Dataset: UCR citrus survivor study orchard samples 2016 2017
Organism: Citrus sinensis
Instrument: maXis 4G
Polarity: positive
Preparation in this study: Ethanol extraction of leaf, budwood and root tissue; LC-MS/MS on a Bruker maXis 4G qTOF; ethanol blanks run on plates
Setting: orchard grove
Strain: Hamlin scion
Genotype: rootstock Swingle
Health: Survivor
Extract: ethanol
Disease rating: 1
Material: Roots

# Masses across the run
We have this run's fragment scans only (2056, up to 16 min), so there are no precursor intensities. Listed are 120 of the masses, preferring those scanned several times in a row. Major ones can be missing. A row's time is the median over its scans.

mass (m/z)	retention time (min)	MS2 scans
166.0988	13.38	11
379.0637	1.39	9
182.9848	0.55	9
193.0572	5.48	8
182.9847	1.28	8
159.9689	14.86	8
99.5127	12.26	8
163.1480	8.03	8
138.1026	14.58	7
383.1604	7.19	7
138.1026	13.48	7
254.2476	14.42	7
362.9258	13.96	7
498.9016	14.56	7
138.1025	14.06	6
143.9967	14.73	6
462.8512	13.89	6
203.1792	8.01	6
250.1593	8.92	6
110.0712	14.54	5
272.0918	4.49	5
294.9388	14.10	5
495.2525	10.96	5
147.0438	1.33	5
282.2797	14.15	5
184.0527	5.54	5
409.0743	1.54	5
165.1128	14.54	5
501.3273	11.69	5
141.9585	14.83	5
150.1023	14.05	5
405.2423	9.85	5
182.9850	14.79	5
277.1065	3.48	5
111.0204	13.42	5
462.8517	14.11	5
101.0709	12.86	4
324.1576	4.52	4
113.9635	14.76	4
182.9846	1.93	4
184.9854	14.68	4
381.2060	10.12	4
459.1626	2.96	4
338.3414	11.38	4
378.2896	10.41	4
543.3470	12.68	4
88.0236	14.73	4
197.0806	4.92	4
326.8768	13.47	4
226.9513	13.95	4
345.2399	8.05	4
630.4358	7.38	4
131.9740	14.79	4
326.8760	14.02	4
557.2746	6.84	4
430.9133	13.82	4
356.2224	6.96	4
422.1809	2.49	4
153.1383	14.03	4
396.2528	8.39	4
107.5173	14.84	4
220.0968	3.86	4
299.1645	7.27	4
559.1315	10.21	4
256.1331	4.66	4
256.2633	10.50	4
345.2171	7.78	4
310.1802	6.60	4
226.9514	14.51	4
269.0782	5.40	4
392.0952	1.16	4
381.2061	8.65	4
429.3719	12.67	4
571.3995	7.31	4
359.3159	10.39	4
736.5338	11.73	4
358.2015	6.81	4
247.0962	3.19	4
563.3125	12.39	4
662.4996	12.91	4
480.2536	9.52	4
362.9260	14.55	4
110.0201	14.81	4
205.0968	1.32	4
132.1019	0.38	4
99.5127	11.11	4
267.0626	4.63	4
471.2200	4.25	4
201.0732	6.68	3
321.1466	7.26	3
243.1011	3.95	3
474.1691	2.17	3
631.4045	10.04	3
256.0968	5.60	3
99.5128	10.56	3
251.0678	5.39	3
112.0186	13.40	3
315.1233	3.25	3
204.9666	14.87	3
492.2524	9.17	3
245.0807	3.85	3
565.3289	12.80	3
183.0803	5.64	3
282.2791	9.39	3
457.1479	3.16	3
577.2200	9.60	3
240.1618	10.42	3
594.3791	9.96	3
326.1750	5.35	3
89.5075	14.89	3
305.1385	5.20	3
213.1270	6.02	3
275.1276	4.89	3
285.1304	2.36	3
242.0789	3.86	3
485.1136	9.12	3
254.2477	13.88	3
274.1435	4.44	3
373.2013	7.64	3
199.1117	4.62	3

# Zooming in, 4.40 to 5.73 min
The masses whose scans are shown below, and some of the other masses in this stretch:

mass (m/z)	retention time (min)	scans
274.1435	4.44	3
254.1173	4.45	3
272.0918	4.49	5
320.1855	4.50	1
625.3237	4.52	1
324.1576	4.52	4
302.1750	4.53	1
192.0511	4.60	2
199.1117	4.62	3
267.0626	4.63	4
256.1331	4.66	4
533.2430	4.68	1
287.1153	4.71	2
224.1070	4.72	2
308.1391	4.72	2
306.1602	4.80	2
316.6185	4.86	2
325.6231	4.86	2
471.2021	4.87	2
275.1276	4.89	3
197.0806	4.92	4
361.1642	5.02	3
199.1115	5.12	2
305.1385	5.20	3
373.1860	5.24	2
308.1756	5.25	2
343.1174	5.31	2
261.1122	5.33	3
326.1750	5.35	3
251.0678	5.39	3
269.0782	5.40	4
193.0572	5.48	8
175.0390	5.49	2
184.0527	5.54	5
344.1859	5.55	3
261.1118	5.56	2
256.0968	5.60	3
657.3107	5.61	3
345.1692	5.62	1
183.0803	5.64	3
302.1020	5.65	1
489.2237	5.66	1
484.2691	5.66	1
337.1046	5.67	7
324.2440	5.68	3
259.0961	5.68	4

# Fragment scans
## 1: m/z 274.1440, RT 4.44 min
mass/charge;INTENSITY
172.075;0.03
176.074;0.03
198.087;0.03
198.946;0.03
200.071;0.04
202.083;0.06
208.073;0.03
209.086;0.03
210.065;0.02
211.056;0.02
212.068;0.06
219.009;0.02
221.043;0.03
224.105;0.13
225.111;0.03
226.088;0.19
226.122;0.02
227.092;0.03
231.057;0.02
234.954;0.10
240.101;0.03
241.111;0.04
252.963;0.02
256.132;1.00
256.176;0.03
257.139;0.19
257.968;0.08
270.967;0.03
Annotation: C16H20NO3+; most likely C16H19NO3 as [M+H]+. No structure assigned. (p = 0.95). Class: Quinolines and derivatives.
Structure candidates for C16H19NO3 [M+H]+, most likely first:
COc1c(C=CC(C)(C)O)c(=O)n(C)c2ccccc12 0.45
none of these 0.55
Peak formulas, by exact mass:
256.132: C16H18NO2+ loss of H2O
224.105: C15H14NO+
212.068: C13H10NO2+
200.071: C12H10NO2+ loss of C4H10O

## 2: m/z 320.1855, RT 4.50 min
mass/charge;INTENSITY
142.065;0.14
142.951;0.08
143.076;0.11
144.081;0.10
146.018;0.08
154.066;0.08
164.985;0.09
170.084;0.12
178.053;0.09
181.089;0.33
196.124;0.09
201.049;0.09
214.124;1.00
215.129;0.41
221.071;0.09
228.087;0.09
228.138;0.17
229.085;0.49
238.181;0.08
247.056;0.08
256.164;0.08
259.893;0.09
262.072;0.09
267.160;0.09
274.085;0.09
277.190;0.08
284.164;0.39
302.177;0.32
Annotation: Best ion formula, uncertain: C18H26NO4+. (p = 0.90).
Peak formulas, by exact mass:
302.177: C18H24NO3+ loss of H2O
284.164: C18H22NO2+ loss of 2 H2O
267.160: C15H23O4+ loss of C3H3N
238.181: C14H24NO2+ loss of C4H2O2
228.138: C15H18NO+ loss of C3H8O3
214.124: C14H16NO+ loss of C4H10O3
154.066: C11H8N+
144.081: C10H10N+ loss of C8H16O4
142.065: C10H8N+ loss of C8H18O4

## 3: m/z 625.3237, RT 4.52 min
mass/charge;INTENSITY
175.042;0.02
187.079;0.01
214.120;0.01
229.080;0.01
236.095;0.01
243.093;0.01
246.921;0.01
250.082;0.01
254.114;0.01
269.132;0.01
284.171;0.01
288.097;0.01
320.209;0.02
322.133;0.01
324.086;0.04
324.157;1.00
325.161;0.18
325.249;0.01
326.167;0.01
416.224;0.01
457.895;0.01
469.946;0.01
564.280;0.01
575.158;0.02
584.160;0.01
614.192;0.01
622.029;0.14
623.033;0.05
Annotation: Best ion formula, uncertain: C36H46N2NaO6+. (p = 0.68)

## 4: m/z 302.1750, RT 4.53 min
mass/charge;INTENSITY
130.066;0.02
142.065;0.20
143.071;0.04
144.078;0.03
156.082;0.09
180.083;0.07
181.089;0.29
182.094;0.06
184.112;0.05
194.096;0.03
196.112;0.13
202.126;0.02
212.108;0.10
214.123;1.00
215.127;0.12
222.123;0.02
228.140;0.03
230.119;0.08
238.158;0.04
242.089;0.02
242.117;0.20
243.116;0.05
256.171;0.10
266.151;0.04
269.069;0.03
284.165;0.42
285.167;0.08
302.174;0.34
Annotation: The ion is C18H24NO3+. (p = 1.00). Class: Indoles and derivatives.
Peak formulas, by exact mass:
302.174: C18H24NO3+ (precursor)
284.165: C18H22NO2+ loss of H2O
256.171: C17H22NO+ loss of CH2O2
242.117: C15H16NO2+ loss of C3H8O
230.119: C14H16NO2+ loss of C4H8O
214.123: C14H16NO+ loss of C4H8O2
212.108: C14H14NO+ loss of C4H10O2
196.112: C14H14N+ loss of C4H10O3
184.112: C13H14N+ loss of C5H10O3
156.082: C11H10N+ loss of C7H14O3
142.065: C10H8N+ loss of C8H16O3

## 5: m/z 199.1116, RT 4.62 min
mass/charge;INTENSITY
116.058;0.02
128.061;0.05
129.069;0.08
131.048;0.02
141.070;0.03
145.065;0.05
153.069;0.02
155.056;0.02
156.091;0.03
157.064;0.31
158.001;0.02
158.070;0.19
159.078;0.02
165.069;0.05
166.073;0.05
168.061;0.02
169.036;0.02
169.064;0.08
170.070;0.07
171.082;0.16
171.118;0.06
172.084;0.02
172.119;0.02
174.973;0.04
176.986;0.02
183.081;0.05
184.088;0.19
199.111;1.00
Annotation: The ion is C14H15O+. (p = 1.00).
Peak formulas, by exact mass:
199.111: C14H15O+ (precursor)
183.081: C13H11O+ loss of CH4
171.118: C13H15+ loss of CO
171.082: C12H11O+ loss of C2H4
169.064: C12H9O+ loss of C2H6
165.069: C13H9+
157.064: C11H9O+ loss of C3H6
153.069: C12H9+ loss of C2H6O
145.065: C10H9O+ loss of C4H6
141.070: C11H9+ loss of C3H6O
131.048: C9H7O+ loss of C5H8
129.069: C10H9+ loss of C4H6O

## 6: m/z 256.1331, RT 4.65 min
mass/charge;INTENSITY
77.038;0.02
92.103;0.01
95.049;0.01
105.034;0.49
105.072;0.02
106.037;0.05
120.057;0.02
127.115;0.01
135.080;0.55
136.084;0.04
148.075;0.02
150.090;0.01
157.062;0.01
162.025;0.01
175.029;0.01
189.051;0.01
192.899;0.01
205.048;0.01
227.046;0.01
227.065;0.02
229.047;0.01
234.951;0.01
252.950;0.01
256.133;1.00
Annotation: The ion is C16H18NO2+. (p = 1.00). Class: Benzene and substituted derivatives.
Peak formulas, by exact mass:
256.133: C16H18NO2+ (precursor)
135.080: C9H11O+ loss of C7H7NO
105.034: C7H5O+ loss of C9H13NO

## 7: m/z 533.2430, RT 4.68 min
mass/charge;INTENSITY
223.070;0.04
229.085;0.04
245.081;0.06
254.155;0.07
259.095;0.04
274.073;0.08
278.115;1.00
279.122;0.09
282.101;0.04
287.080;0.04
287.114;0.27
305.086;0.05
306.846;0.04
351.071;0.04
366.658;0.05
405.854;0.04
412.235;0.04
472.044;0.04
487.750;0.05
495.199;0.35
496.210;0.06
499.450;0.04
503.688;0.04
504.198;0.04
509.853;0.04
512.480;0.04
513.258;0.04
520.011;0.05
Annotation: Tentatively N-(4-methoxyphenethyl)benzamide, COc1ccc(CCNC(=O)c2ccccc2)cc1 (C16H17NO2, [2M+Na]+). (p = 0.55). Class: Benzene and substituted derivatives. Another ion of the same compound would help confirm this.
Peak formulas, by exact mass:
287.114: C17H16N2NaO+
254.155: C17H20NO+
245.081: C14H13O4+
229.085: C14H13O3+

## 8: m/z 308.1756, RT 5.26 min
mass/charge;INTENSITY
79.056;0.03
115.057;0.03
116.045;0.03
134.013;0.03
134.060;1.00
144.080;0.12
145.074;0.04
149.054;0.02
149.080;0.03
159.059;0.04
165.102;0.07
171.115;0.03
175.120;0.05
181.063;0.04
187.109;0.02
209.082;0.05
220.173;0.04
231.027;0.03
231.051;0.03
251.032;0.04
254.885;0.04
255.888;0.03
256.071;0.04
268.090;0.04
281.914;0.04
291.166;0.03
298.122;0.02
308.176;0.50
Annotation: C19H22N3O+; most likely C19H21N3O as [M+H]+. No structure assigned. A better scan would help confirm this. (p = 0.77).
Structure candidates for C19H21N3O [M+H]+, most likely first:
Evodiamide, CNc1ccccc1C(=O)N(C)CCc1c[nH]c2ccccc12 0.11
none of these 0.89
Peak formulas, by exact mass:
308.176: C19H22N3O+ (precursor)
165.102: C9H13N2O+ loss of C10H9N
144.080: C10H10N+ loss of C9H12N2O
134.060: C8H8NO+ loss of C11H14N2

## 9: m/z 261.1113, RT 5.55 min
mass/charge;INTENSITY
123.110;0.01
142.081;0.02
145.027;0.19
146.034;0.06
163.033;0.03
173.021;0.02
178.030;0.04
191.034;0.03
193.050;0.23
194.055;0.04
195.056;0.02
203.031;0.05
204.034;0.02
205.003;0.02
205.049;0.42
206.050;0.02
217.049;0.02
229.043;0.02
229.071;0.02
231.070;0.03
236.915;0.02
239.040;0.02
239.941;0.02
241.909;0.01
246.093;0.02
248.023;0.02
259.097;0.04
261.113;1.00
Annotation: C15H17O4+; most likely C15H16O4 as [M+H]+. No structure assigned. A better scan would help confirm this. (p = 0.74).
Peak formulas, by exact mass:
261.113: C15H17O4+ (precursor)
217.049: C12H9O4+ loss of C3H8
205.049: C11H9O4+ loss of C4H8
193.050: C10H9O4+ loss of C5H8
191.034: C10H7O4+ loss of C5H10
145.027: C9H5O2+ loss of C6H12O2

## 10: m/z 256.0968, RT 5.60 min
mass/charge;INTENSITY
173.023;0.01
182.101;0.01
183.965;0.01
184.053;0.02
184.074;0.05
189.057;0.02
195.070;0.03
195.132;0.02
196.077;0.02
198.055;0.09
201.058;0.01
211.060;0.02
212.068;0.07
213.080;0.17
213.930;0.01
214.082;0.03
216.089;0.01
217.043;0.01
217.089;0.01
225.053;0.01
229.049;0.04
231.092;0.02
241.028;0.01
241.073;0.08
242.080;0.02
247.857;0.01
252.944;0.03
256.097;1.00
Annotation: Formula candidates: C15H14NO3+, score 0.92. Top candidate: [M+H]+ of C15H13NO3. Assuming C15H14NO3+: assigned product ions: 242.080 C14H12NO3+, 225.053 C14H9O3+, 212.068 C13H10NO2+, 198.055 C12H8NO2+, 196.077 C13H10NO+. Precursor loses C2H4O2 to 196.077.

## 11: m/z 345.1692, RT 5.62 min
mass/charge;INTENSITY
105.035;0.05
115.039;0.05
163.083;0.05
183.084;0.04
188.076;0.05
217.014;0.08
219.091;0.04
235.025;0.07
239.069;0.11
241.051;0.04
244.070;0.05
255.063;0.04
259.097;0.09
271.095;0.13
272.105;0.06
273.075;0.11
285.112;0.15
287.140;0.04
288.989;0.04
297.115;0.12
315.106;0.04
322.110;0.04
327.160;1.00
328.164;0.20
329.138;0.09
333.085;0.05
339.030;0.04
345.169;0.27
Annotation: C20H25O5+; most likely C20H24O5 as [M+H]+. No structure assigned. (p = 0.75).
Peak formulas, by exact mass:
345.169: C20H25O5+ (precursor)
329.138: C19H21O5+ loss of CH4
327.160: C20H23O4+ loss of H2O
285.112: C17H17O4+ loss of C3H8O
273.075: C15H13O5+ loss of C5H12
271.095: C16H15O4+ loss of C4H10O
259.097: C15H15O4+ loss of C5H10O
115.039: C5H7O3+

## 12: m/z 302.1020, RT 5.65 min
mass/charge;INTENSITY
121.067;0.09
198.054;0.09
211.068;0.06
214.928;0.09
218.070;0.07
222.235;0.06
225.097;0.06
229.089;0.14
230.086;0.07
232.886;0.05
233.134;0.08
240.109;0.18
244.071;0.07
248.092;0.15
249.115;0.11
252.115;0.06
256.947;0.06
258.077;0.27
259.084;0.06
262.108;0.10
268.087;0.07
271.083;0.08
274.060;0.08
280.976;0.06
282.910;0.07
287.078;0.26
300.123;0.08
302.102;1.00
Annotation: Best ion formula, uncertain: C16H16NO5+. A better scan would help confirm this.

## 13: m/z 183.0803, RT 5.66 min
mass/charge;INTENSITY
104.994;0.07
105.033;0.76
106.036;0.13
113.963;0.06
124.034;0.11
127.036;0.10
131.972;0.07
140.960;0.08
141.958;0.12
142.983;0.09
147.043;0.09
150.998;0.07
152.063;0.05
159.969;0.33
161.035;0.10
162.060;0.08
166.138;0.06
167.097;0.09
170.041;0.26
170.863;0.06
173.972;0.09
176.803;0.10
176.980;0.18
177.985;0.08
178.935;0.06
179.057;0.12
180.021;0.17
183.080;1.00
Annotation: Tentatively Benzophenone, O=C(c1ccccc1)c1ccccc1 (C13H10O, [M+H]+).

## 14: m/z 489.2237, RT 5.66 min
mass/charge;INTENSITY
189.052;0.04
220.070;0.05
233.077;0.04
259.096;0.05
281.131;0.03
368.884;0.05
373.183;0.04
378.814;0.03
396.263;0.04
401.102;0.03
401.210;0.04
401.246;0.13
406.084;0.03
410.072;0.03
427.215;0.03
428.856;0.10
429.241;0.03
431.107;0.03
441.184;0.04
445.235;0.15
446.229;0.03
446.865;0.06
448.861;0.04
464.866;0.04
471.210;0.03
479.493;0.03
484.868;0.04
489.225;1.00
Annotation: The ion is C28H34NaO6+. A better scan would help confirm this.

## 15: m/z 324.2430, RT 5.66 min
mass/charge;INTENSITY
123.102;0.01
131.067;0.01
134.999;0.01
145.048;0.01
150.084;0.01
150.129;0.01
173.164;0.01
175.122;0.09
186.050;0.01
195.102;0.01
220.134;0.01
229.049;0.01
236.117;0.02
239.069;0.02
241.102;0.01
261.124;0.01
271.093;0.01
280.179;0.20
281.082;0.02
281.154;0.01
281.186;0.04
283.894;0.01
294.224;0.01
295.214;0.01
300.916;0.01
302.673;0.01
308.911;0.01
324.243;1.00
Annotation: [M+H]+ of C21H29N3, probably 4-[4-(diethylamino)benzenecarboximidoyl]-N,N-diethylaniline, CCN(CC)c1ccc(C(=N)c2ccc(N(CC)CC)cc2)cc1. (p = 0.71).
Structure candidates for C21H29N3 [M+H]+, most likely first:
4-[4-(diethylamino)benzenecarboximidoyl]-N,N-diethylaniline, CCN(CC)c1ccc(C(=N)c2ccc(N(CC)CC)cc2)cc1 0.71
none of these 0.29
Peak formulas, by exact mass:
324.243: C21H30N3+ (precursor)
295.214: C20H27N2+ loss of CH3N
280.179: C18H22N3+ loss of C3H8
175.122: C11H15N2+ (piece *C(=N)c1ccc(N(CC)CC)cc1)
150.129: C10H16N+ (piece *c1ccc(N(CC)CC)cc1)

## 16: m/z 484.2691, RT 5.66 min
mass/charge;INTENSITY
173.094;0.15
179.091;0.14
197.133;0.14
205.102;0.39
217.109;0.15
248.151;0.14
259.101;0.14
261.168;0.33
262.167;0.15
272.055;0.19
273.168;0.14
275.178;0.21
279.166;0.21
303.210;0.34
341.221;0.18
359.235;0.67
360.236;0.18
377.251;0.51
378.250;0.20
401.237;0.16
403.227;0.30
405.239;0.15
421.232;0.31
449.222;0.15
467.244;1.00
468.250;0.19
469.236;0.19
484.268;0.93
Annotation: Best ion formula, uncertain: C28H38NO6+. (p = 0.85).
Peak formulas, by exact mass:
484.268: C28H38NO6+ (precursor)
467.244: C28H35O6+ loss of NH3
405.239: C27H33O3+ loss of CH5NO3
403.227: C27H31O3+
359.235: C26H31O+ loss of C2H7NO5
303.210: C23H27+ loss of C5H11NO6
275.178: C21H23+
273.168: C14H25O5+
272.055: C14H10NO5+
261.168: C13H25O5+
248.151: C11H22NO5+
205.102: C16H13+
197.133: C15H17+
179.091: C7H15O5+

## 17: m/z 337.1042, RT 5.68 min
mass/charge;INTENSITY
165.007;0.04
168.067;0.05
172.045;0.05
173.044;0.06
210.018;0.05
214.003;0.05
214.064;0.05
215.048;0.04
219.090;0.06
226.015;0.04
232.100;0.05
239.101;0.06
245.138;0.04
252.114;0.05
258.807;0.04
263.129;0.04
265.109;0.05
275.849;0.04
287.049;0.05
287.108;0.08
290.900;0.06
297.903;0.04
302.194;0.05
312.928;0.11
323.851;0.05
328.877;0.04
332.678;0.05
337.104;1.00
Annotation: Best ion formula, uncertain: C18H18NaO5+. Another ion of the same compound would help confirm this.

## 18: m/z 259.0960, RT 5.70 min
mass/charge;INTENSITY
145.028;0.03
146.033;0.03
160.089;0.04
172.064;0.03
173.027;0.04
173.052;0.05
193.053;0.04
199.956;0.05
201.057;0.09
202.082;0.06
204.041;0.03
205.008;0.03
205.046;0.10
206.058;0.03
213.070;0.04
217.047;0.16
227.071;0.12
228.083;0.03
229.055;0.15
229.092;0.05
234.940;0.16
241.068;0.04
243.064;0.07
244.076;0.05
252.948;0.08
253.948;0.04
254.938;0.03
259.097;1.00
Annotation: Best ion formula, uncertain: C15H15O4+.

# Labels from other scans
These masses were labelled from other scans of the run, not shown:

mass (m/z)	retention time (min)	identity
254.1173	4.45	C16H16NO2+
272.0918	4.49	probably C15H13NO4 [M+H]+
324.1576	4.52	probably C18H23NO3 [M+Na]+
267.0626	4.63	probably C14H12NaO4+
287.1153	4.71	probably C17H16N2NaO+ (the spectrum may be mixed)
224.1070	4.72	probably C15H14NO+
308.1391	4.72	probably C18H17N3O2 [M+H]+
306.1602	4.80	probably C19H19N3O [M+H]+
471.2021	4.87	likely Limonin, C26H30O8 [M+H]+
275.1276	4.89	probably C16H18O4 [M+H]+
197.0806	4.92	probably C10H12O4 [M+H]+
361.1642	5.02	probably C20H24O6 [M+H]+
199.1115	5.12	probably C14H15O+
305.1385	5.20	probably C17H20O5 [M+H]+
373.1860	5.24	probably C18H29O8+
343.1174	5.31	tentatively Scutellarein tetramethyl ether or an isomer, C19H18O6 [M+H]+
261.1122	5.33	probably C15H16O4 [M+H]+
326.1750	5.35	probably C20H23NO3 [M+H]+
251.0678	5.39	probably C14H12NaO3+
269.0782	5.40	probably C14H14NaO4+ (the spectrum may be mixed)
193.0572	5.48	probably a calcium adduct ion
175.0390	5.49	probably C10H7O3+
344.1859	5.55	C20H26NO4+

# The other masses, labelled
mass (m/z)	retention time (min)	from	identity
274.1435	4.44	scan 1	probably C16H19NO3 [M+H]+
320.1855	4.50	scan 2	tentatively C18H26NO4+
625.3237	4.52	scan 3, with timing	probably [2M+Na]+ of the molecule that gives 324.1576 (C18H23NO3)
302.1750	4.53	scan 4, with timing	probably [M+H]+ of the molecule that gives 324.1576 (C18H23NO3)
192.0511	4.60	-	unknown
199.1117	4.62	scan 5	C14H15O+
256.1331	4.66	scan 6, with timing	probably [M+H]+ of the molecule that gives 533.2430 (tentatively N-(4-methoxyphenethyl)benzamide)
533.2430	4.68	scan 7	tentatively N-(4-methoxyphenethyl)benzamide, C16H17NO2 [2M+Na]+
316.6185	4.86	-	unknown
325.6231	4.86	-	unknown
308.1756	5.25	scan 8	probably C19H21N3O [M+H]+
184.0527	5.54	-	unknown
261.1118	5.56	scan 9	probably C15H16O4 [M+H]+
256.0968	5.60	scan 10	unknown
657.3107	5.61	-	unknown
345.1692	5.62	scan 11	probably C20H24O5 [M+H]+
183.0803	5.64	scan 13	tentatively Benzophenone, C13H10O [M+H]+, usually a lab contaminant
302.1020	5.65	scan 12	tentatively C16H16NO5+
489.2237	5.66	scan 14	probably C28H34NaO6+
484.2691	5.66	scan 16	tentatively C28H38NO6+
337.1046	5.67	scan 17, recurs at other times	tentatively C18H18NaO5+ (perhaps background, or a peak's tail)
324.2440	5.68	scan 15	likely 4-[4-(diethylamino)benzenecarboximidoyl]-N,N-diethylaniline, C21H29N3 [M+H]+, usually a lab contaminant
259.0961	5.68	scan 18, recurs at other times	tentatively C15H15O4+ (perhaps background, or a peak's tail)

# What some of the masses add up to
- At 4.52 min, 3 masses probably come from one molecule, C18H23NO3: 324.1576 [M+Na]+, 302.1750 [M+H]+ and 625.3237 [2M+Na]+.
- At 4.68 min, 2 masses probably come from one molecule, tentatively N-(4-methoxyphenethyl)benzamide (C16H17NO2): 533.2430 [2M+Na]+ and 256.1331 [M+H]+.